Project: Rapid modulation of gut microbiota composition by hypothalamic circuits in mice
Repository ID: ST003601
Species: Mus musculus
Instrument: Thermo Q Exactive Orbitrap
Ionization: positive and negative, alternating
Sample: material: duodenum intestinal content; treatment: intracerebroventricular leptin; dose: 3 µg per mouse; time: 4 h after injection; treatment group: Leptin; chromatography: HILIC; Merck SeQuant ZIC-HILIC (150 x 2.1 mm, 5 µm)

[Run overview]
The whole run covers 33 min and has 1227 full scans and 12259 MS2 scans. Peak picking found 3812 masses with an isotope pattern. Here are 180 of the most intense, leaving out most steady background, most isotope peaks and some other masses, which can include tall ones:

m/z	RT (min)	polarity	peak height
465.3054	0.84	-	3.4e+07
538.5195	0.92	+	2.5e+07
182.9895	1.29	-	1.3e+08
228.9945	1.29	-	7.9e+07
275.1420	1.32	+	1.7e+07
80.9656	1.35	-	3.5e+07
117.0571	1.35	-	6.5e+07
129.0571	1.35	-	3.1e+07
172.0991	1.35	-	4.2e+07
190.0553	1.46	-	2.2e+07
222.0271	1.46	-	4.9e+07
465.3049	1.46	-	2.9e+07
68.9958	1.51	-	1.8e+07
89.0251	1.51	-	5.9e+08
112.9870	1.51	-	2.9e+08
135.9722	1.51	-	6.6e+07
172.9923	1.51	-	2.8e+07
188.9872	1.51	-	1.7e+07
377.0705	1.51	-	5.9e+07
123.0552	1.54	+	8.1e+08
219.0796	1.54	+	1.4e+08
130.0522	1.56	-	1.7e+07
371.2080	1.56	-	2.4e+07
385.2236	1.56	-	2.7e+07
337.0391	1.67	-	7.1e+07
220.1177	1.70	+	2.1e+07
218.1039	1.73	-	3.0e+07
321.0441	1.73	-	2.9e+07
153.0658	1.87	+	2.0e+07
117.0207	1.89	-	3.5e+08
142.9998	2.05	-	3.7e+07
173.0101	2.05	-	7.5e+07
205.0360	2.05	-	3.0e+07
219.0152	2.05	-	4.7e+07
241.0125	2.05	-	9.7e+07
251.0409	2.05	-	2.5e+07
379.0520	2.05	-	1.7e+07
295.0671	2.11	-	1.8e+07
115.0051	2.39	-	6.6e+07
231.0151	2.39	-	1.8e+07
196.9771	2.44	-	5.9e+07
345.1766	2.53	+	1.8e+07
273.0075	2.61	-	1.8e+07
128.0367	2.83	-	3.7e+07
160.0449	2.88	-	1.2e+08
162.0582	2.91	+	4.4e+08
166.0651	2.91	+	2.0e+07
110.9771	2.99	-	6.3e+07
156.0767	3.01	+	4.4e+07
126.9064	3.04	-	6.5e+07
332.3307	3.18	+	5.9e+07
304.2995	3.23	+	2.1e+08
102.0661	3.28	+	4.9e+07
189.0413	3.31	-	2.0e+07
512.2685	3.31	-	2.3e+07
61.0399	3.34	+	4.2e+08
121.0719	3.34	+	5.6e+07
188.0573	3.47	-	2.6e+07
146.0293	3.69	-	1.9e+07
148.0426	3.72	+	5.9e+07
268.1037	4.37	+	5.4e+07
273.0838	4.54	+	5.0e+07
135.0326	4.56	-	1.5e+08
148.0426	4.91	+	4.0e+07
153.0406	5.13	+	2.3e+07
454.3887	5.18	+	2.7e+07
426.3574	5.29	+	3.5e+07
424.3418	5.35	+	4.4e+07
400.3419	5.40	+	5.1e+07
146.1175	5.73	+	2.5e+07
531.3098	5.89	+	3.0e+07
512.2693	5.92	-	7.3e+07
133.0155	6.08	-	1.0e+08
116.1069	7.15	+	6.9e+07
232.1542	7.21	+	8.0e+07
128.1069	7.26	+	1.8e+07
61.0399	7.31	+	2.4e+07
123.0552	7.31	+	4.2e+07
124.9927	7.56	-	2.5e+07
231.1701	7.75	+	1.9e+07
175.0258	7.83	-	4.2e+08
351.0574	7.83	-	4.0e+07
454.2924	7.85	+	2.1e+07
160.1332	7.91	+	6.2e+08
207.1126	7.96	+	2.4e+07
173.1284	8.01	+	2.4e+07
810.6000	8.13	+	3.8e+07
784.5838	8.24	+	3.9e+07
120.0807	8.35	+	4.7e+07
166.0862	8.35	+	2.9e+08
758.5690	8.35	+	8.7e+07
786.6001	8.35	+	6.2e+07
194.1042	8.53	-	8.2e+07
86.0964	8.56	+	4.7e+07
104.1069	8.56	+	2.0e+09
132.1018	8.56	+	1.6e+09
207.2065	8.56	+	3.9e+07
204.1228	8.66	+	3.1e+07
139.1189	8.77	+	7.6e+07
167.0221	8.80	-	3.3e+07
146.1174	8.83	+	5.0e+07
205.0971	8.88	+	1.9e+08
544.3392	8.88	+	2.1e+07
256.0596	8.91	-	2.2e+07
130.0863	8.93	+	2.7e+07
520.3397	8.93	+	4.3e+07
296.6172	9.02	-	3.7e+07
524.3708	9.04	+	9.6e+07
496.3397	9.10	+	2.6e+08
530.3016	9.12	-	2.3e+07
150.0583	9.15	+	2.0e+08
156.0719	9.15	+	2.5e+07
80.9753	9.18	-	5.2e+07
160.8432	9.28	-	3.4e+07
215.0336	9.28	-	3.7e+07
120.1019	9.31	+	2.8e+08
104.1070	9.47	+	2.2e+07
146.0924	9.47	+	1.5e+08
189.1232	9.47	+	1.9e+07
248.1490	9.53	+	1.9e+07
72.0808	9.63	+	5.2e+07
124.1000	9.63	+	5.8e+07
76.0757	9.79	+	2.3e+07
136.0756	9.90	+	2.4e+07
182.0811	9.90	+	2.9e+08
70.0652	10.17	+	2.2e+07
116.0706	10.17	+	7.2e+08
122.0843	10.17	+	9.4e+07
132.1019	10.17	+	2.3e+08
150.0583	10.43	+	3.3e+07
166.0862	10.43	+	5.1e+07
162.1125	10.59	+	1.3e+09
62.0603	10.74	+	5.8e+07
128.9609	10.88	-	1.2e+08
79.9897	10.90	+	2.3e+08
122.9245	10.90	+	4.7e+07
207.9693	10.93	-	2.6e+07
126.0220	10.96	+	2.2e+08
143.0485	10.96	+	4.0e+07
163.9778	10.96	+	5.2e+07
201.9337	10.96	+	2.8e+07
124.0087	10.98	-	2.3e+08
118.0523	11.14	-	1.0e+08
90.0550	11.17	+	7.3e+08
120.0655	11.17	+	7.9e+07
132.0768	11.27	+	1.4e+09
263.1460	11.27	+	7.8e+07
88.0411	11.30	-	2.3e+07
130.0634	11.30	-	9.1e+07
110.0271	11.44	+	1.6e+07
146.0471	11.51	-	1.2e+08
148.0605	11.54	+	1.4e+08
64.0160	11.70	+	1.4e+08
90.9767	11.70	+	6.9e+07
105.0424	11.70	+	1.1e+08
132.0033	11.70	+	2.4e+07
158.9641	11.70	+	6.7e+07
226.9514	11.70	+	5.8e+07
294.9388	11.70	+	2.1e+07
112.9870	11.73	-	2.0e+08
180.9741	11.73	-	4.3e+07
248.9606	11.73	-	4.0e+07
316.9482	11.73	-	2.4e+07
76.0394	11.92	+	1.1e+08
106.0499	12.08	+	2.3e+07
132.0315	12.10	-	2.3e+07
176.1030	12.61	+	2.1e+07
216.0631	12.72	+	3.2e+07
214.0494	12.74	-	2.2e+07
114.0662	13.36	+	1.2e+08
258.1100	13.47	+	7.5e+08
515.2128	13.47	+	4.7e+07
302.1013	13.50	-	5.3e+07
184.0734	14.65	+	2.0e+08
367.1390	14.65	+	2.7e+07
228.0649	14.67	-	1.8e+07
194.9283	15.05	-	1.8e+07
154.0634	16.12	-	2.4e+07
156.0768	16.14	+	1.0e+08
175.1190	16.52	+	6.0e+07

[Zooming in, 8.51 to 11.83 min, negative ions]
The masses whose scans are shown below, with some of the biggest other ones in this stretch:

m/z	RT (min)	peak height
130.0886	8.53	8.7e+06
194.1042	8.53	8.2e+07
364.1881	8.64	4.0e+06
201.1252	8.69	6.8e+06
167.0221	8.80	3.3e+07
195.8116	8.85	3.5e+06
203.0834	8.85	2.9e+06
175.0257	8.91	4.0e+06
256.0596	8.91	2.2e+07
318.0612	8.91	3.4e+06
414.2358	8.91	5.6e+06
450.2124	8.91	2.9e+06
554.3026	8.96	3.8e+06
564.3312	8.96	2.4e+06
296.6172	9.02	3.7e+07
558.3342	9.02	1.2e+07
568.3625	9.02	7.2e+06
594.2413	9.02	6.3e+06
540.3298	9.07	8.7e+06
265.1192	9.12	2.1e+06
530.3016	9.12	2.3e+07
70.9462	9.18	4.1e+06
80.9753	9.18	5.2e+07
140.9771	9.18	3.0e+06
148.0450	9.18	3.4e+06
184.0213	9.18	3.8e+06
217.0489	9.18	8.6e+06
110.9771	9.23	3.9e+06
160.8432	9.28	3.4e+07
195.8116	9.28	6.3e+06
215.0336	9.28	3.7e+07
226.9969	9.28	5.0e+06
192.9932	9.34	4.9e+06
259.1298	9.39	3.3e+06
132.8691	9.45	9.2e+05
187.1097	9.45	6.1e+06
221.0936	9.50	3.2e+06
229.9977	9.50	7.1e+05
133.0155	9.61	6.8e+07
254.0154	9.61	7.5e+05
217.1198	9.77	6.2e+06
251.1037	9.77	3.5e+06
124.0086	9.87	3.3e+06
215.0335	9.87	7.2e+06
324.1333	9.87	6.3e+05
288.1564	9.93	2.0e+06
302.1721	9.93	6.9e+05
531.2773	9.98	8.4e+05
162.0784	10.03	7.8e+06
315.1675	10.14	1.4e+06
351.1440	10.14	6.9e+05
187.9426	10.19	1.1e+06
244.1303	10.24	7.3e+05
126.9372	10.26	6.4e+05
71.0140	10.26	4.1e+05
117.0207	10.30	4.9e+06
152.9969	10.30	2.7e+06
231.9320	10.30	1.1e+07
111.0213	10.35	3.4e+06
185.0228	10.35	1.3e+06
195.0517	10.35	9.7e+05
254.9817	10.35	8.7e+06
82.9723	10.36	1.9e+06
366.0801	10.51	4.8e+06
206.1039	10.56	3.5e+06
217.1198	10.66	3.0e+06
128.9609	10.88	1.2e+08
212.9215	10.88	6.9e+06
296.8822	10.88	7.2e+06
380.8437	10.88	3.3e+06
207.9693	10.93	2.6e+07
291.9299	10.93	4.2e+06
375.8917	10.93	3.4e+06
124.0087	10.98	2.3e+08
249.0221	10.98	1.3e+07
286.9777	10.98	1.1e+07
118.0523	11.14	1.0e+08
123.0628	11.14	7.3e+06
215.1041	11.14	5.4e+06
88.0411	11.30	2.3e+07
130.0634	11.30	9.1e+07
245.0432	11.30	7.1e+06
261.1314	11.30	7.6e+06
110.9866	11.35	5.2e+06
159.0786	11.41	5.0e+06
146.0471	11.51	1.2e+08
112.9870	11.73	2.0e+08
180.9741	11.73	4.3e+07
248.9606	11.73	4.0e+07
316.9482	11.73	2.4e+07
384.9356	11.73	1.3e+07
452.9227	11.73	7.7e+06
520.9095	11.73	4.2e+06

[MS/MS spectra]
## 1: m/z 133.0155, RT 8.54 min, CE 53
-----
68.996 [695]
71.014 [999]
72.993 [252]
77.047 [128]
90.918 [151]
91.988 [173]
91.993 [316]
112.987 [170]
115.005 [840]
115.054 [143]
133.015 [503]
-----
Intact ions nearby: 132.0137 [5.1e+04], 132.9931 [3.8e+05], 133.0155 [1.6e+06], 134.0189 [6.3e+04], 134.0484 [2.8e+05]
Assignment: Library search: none. No formula scored well. Precursor loses H2O to 115.005, C2H4O2 to 72.993. Low-mass fragments fit 72.993 C2HO3-, 71.014 C3H3O2-.

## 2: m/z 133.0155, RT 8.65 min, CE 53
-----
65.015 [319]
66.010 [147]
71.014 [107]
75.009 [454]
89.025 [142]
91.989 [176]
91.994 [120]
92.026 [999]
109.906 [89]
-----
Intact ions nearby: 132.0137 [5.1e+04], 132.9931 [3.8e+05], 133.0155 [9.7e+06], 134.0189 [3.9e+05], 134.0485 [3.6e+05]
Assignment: Tentative composition C5HN4O-. Much of the strong signal is not assigned to this ion.

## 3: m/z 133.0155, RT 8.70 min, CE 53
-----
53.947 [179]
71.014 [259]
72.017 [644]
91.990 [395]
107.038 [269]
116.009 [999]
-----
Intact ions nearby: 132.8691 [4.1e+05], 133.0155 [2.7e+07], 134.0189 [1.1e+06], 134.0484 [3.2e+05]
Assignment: Tentative composition C5HN4O-. This scan alone may not settle the call. Much of the strong signal is not assigned to this ion.

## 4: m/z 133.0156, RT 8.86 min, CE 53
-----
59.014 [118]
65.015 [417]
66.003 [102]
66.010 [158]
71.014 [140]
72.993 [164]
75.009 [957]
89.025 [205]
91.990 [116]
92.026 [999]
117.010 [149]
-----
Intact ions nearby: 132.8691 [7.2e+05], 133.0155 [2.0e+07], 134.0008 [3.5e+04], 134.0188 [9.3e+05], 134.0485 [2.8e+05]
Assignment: Ion formula C4H5O5-; adduct and structure open. Much of the strong signal is not assigned to this ion.

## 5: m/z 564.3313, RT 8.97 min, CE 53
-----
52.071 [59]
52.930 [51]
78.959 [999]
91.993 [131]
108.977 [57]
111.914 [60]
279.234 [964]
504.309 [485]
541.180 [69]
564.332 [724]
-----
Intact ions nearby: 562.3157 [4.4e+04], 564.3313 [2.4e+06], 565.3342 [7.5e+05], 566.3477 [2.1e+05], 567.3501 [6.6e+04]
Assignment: Level 3: LPC 18:2 | C26H50NO7P | [M+HCOO]-.
Peak assignments: 78.959 O3P- | 279.234 C18H31O2- | 504.309 C25H47NO7P- (C2H4O2 lost) | 564.332 precursor

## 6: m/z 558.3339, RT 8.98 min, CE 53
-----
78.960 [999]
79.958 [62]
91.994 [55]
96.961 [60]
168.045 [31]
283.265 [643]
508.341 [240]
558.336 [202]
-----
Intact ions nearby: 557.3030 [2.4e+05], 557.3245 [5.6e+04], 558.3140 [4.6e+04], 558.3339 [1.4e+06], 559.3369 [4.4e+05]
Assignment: A weak lead: LPC 18:0, C26H54NO7P, [M+Cl]-. Estimated probability 0.60.
Peak assignments: 283.265 C18H35O2- | 558.336 precursor

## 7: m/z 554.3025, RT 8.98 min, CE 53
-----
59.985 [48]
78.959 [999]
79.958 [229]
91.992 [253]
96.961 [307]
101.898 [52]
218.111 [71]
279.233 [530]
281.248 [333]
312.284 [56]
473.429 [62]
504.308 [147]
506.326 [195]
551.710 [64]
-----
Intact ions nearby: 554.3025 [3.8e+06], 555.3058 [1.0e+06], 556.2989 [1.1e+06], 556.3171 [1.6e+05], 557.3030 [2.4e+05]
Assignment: Elutes with scan 5, and the two masses fit one molecule, C26H50NO7P, as [M+HCOO]- there and [M+Cl]- here. A weak lead: LPC 18:2, C26H50NO7P, [M+Cl]-. This scan alone may not settle the call. Estimated probability 0.66.
Peak assignments: 91.992 C2H3ClNO- | 279.233 C18H31O2- | 281.248 C18H33O2-

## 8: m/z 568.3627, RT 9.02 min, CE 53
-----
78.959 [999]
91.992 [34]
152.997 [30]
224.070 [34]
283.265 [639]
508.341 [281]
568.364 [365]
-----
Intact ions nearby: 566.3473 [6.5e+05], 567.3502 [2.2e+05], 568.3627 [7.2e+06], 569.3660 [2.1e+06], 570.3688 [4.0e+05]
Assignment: Elutes with scan 6, and together they fit one molecule, C26H54NO7P, as [M+Cl]- there and [M+HCOO]- here. Fragments are those of a lysophosphatidylcholine. Mass fits LPC 18:0, C26H54NO7P, as [M+HCOO]-. Branching and the place of the chain on the backbone are not determined.
Peak assignments: 78.959 O3P- | 283.265 C18H35O2- | 508.341 C25H51NO7P- (C2H4O2 lost) | 568.364 precursor

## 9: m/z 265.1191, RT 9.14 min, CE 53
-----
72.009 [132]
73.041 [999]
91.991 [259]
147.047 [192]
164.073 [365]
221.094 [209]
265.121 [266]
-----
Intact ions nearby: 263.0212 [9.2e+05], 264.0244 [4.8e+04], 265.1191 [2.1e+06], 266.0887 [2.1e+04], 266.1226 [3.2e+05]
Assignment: [M-H]- of C13H18N2O4: H-Thr-Phe-OH, CC(O)C(N)C(=O)NC(Cc1ccccc1)C(=O)O, or an isomer much like it. Estimated probability 0.92. Class: Carboxylic acids and derivatives.
Peak assignments: 72.009 C2H2NO2- | 73.041 C2H5N2O- | 221.094 C11H13N2O3- (C2H4O lost) | 265.121 precursor

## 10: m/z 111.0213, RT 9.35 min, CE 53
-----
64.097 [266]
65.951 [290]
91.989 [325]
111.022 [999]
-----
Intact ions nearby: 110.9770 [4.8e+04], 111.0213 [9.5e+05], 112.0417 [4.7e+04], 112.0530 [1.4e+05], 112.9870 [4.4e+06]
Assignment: Tentative composition C2H8O3P-. Possibly formed in the source.

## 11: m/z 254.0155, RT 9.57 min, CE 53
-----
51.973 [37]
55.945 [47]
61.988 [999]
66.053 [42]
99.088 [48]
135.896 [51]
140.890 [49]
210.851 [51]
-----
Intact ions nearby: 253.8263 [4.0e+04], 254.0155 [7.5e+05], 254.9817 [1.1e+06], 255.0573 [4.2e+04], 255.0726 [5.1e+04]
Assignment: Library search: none. Formula candidates: C7H12NO5S2-, score 0.08.

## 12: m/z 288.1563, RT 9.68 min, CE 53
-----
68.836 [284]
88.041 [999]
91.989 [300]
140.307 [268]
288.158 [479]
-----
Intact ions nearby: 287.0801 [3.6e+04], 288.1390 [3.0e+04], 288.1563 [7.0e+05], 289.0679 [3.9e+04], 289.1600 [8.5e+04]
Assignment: Ion C12H22N3O5-, likely [M-H]- of C12H23N3O5; structure open. This scan alone may not settle the call. Estimated probability 0.89.
Peak assignments: 88.041 C3H6NO2- | 288.158 precursor

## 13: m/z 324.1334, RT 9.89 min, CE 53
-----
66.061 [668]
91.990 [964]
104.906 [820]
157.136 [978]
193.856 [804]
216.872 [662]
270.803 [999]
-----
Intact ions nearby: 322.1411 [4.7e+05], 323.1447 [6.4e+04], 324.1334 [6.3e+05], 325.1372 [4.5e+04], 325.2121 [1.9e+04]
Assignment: This mass peaks at the same time as that of scan 12, and the two masses fit one molecule, C12H23N3O5, as [M-H]- there and [M+Cl]- here. That would make the ion C12H23ClN3O5-.

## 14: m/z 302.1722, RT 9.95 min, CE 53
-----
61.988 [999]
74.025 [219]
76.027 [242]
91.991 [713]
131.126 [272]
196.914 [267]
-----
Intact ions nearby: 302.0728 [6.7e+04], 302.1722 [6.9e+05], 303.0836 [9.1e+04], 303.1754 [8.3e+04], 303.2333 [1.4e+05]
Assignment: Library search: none. Formula candidates: C13H24N3O5-, score 0.70. Low-mass fragments fit 74.025 C2H4NO2-. Commonly read as 74.025 (glycinate), though other structures fit.

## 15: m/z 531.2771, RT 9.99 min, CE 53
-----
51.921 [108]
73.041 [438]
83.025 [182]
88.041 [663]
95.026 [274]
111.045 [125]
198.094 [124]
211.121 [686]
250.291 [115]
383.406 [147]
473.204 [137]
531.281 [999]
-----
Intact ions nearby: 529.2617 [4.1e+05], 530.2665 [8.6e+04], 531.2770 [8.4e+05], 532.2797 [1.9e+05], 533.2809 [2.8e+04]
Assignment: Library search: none. No formula scored well. Low-mass fragments fit 111.045 C6H7O2-, 83.025 C3H3N2O-, 73.041 C2H5N2O-.

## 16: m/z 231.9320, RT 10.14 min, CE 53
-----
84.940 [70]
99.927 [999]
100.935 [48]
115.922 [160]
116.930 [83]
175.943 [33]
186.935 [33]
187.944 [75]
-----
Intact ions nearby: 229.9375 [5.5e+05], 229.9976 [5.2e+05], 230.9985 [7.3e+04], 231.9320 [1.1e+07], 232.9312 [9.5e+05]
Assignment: Reads as inorganic or metal-containing ion. Estimated probability 0.80.

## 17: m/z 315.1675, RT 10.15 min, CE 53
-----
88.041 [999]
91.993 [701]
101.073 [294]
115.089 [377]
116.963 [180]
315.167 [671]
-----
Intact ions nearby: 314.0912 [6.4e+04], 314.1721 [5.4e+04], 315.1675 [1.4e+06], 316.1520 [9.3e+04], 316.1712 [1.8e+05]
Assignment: Ion formula C13H23N4O5-; adduct and structure open. This scan alone may not settle the call.

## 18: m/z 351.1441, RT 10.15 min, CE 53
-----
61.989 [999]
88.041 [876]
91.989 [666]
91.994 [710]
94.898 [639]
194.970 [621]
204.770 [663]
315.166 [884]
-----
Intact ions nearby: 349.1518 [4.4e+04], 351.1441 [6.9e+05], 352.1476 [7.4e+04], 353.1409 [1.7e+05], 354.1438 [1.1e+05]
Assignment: Tentative composition C13H24ClN4O5-. This scan alone may not settle the call.

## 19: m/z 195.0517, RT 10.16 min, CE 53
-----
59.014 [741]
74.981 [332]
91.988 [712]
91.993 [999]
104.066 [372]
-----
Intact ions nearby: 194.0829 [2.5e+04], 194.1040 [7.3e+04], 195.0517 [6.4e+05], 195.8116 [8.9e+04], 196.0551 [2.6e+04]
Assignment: Tentative composition C6H11O7-. The call may need more than this one scan. Much of the strong signal is not assigned to this ion.

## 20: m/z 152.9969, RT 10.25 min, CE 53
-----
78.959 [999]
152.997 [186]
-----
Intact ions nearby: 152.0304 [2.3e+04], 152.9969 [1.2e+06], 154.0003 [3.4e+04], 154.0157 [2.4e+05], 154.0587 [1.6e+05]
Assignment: Reads as inorganic or metal-containing ion. Estimated probability 0.65.

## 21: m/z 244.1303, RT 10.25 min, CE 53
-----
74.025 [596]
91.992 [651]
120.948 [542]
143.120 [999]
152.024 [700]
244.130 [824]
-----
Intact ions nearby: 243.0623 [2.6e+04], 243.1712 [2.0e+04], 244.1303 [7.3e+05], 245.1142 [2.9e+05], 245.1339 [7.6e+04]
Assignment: Ion formula C10H18N3O4-; adduct and structure open. This scan alone may not settle the call.

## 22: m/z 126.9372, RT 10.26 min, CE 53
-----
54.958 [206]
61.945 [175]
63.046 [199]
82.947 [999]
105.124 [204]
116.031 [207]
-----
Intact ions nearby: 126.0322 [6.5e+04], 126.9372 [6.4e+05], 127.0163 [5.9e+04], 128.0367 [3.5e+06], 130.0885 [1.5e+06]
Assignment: Reads as inorganic or metal-containing ion. This scan alone may not settle the call. Estimated probability 0.78.

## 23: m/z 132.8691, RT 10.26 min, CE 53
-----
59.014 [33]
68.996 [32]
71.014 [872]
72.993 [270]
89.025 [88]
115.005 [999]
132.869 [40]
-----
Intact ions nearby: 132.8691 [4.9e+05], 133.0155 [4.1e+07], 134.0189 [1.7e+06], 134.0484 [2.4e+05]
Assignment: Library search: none. No formula scored well. The spectrum may be mixed.

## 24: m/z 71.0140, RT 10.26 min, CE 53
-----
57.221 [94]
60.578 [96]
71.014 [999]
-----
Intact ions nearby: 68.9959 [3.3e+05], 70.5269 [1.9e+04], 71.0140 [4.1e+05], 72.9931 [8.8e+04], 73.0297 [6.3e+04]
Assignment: Tentative composition C3H3O2-. This scan alone may not settle the call.

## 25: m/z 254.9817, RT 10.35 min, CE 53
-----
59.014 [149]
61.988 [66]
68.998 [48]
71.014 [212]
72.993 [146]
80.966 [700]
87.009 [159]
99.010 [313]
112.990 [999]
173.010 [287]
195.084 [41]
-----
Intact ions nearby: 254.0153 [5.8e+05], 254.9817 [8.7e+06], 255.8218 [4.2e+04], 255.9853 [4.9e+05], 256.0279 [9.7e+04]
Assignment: Tentative composition C6H7O9S-. Estimated probability 0.72.
Peak assignments: 59.014 C2H3O2- | 68.998 C3HO2- | 71.014 C3H3O2- | 72.993 C2HO3- | 80.966 HO3S- | 87.009 C3H3O3- | 173.010 C6H5O6- (H2O3S lost)

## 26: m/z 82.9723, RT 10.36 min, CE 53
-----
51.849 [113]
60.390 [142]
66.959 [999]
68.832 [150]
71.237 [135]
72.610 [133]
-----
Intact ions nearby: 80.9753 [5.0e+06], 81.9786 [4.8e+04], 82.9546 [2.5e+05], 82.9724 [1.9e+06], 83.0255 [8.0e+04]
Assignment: Reads as inorganic or metal-containing ion. This scan alone may not settle the call. Estimated probability 0.78.

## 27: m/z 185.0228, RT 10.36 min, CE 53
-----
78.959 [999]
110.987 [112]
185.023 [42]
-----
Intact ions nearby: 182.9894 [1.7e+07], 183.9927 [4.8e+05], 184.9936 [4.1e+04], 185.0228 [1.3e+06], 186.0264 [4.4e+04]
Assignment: Reads as inorganic or metal-containing ion. Estimated probability 0.80.

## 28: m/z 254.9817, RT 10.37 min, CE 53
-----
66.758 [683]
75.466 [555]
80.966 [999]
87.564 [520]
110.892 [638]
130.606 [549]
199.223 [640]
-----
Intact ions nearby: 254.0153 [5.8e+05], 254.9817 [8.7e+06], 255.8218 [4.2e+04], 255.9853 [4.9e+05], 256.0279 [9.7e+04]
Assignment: Tentative composition C6H7O9S-. This scan alone may not settle the call. Much of the strong signal is not assigned to this ion.

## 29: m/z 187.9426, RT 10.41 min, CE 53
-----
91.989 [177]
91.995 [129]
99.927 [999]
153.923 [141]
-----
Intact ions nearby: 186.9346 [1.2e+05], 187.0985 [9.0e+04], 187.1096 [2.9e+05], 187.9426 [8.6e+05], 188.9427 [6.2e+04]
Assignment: Reads as inorganic or metal-containing ion. This scan alone may not settle the call. Estimated probability 0.78.

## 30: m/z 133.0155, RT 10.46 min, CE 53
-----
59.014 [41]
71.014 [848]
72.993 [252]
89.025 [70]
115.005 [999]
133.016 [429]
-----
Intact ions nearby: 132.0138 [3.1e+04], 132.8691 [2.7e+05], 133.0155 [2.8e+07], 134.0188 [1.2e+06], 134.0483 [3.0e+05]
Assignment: Tentative composition C5HN4O-. This scan alone may not settle the call.

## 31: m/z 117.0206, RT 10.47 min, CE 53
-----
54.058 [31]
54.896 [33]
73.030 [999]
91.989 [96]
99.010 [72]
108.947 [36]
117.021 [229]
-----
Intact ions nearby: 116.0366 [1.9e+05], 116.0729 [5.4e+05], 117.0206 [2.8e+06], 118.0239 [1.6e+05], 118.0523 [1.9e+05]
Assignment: Tentative composition C5HN4-. This ion alone may not settle the call.

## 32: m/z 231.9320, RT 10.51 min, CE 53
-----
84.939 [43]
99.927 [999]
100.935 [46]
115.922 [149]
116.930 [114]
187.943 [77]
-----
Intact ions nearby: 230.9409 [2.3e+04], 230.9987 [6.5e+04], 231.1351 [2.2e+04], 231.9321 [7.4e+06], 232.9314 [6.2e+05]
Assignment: Reads as inorganic or metal-containing ion. Estimated probability 0.80.

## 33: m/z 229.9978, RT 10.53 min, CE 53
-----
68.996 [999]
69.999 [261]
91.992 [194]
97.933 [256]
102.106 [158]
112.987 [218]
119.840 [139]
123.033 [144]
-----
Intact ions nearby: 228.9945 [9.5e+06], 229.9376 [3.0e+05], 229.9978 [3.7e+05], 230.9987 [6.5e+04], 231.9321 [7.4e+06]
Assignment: Tentative composition C4H3F6O4-. The selected precursor is its M+1 isotope peak. Estimated probability 0.77.

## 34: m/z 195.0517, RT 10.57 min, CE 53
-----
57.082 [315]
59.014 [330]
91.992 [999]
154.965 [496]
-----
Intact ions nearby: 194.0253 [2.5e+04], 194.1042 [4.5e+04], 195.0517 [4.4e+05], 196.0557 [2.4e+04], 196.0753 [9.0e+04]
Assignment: Tentative composition C6H11O7-. This scan alone may not settle the call. Much of the strong signal is not assigned to this ion.

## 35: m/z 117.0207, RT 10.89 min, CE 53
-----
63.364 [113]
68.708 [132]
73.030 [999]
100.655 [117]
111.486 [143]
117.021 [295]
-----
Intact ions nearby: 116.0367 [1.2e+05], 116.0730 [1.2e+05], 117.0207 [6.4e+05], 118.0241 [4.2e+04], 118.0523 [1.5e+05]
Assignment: Tentative composition C5HN4-. This ion alone may not settle the call.

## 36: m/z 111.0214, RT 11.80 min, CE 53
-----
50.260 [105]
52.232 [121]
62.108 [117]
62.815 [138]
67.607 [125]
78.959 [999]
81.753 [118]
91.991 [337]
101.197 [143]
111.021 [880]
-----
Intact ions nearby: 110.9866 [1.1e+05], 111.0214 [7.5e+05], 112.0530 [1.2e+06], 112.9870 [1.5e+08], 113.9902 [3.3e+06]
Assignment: Reads as inorganic or metal-containing ion. This scan alone may not settle the call. Estimated probability 0.78.

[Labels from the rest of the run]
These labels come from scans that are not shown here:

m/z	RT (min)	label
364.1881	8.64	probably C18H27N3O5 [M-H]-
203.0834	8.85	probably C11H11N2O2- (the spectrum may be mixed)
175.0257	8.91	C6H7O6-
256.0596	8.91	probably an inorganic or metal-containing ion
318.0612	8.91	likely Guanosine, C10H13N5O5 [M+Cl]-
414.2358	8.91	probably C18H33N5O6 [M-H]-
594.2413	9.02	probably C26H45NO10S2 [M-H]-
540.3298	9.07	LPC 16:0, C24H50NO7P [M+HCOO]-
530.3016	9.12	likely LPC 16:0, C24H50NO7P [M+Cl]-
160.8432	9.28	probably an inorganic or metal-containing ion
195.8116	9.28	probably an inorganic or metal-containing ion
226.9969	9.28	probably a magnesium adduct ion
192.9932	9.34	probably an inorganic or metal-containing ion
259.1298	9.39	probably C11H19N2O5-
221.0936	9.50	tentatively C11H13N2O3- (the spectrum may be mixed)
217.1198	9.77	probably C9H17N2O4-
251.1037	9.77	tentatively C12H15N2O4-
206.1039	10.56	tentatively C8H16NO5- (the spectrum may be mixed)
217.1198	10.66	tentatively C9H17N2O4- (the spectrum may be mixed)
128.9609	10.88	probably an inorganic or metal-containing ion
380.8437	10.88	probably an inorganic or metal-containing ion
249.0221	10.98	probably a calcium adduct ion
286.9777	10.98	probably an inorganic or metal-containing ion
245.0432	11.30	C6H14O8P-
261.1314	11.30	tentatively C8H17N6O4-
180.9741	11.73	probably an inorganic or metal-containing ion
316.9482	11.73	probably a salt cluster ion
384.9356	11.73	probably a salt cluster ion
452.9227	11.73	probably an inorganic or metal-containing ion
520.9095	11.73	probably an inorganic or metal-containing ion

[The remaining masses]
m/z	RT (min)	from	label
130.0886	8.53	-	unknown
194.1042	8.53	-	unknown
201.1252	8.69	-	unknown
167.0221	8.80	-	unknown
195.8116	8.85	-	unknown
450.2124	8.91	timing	probably [M+Cl]- of the molecule that gives 414.2358 (C18H33N5O6)
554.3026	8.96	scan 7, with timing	probably [M+Cl]- of the molecule that gives 564.3312 (LPC 18:2)
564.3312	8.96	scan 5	LPC 18:2, C26H50NO7P [M+HCOO]-
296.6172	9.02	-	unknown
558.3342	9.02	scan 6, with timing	probably [M+Cl]- of the molecule that gives 568.3625 (LPC 18:0)
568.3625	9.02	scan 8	LPC 18:0, C26H54NO7P [M+HCOO]-
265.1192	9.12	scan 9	H-Thr-Phe-OH or an isomer, C13H18N2O4 [M-H]-
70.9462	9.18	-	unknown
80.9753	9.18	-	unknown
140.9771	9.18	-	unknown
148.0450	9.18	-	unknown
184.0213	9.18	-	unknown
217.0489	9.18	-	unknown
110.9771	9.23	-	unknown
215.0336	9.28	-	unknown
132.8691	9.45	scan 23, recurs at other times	unknown (perhaps background, or a peak's tail)
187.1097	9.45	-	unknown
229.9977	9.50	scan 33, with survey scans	probably an isotope peak of 226.9969
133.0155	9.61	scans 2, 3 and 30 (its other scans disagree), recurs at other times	tentatively C5HN4O- (the spectrum may be mixed) (perhaps background, or a peak's tail)
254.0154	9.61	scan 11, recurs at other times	unknown (perhaps background, or a peak's tail)
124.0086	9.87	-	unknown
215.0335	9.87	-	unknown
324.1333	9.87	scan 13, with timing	probably [M+Cl]- of the molecule that gives 288.1564 (C12H23N3O5)
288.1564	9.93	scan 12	probably C12H23N3O5 [M-H]-
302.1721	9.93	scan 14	unknown
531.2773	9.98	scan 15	unknown
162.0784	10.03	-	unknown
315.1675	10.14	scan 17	probably C13H23N4O5-
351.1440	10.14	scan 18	tentatively C13H24ClN4O5-
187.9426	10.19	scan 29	probably an inorganic or metal-containing ion
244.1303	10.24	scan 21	probably C10H18N3O4-
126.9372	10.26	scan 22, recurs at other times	probably an inorganic or metal-containing ion (perhaps background, or a peak's tail)
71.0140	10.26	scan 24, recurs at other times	tentatively C3H3O2- (perhaps background, or a peak's tail)
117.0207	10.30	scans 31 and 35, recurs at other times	tentatively C5HN4- (perhaps background, or a peak's tail)
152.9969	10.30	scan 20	probably an inorganic or metal-containing ion
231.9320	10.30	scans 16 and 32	probably an inorganic or metal-containing ion
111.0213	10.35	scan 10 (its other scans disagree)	tentatively C2H8O3P-
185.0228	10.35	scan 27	probably an inorganic or metal-containing ion
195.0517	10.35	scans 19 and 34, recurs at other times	tentatively C6H11O7- (the spectrum may be mixed) (perhaps background, or a peak's tail)
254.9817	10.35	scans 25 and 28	tentatively C6H7O9S-
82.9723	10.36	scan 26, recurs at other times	probably an inorganic or metal-containing ion (perhaps background, or a peak's tail)
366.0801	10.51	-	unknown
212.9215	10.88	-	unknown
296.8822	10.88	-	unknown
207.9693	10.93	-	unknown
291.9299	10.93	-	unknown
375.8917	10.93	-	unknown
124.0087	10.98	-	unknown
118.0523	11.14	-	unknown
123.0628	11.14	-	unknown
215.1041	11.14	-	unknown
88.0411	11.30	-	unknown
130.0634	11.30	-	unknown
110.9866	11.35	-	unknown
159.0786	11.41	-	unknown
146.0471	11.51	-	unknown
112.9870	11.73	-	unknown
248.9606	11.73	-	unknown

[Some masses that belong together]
- At 8.91 min, 2 masses probably come from one molecule, C18H33N5O6: 414.2358 [M-H]- and 450.2124 [M+Cl]-.
- At 8.96 min, 2 masses probably come from one molecule, LPC 18:2 (C26H50NO7P): 564.3312 [M+HCOO]- and 554.3026 [M+Cl]-.
- At 9.02 min, 2 masses probably come from one molecule, LPC 18:0 (C26H54NO7P): 568.3625 [M+HCOO]- and 558.3342 [M+Cl]-.
- At 9.93 min, 2 masses probably come from one molecule, C12H23N3O5: 288.1564 [M-H]- and 324.1333 [M+Cl]-.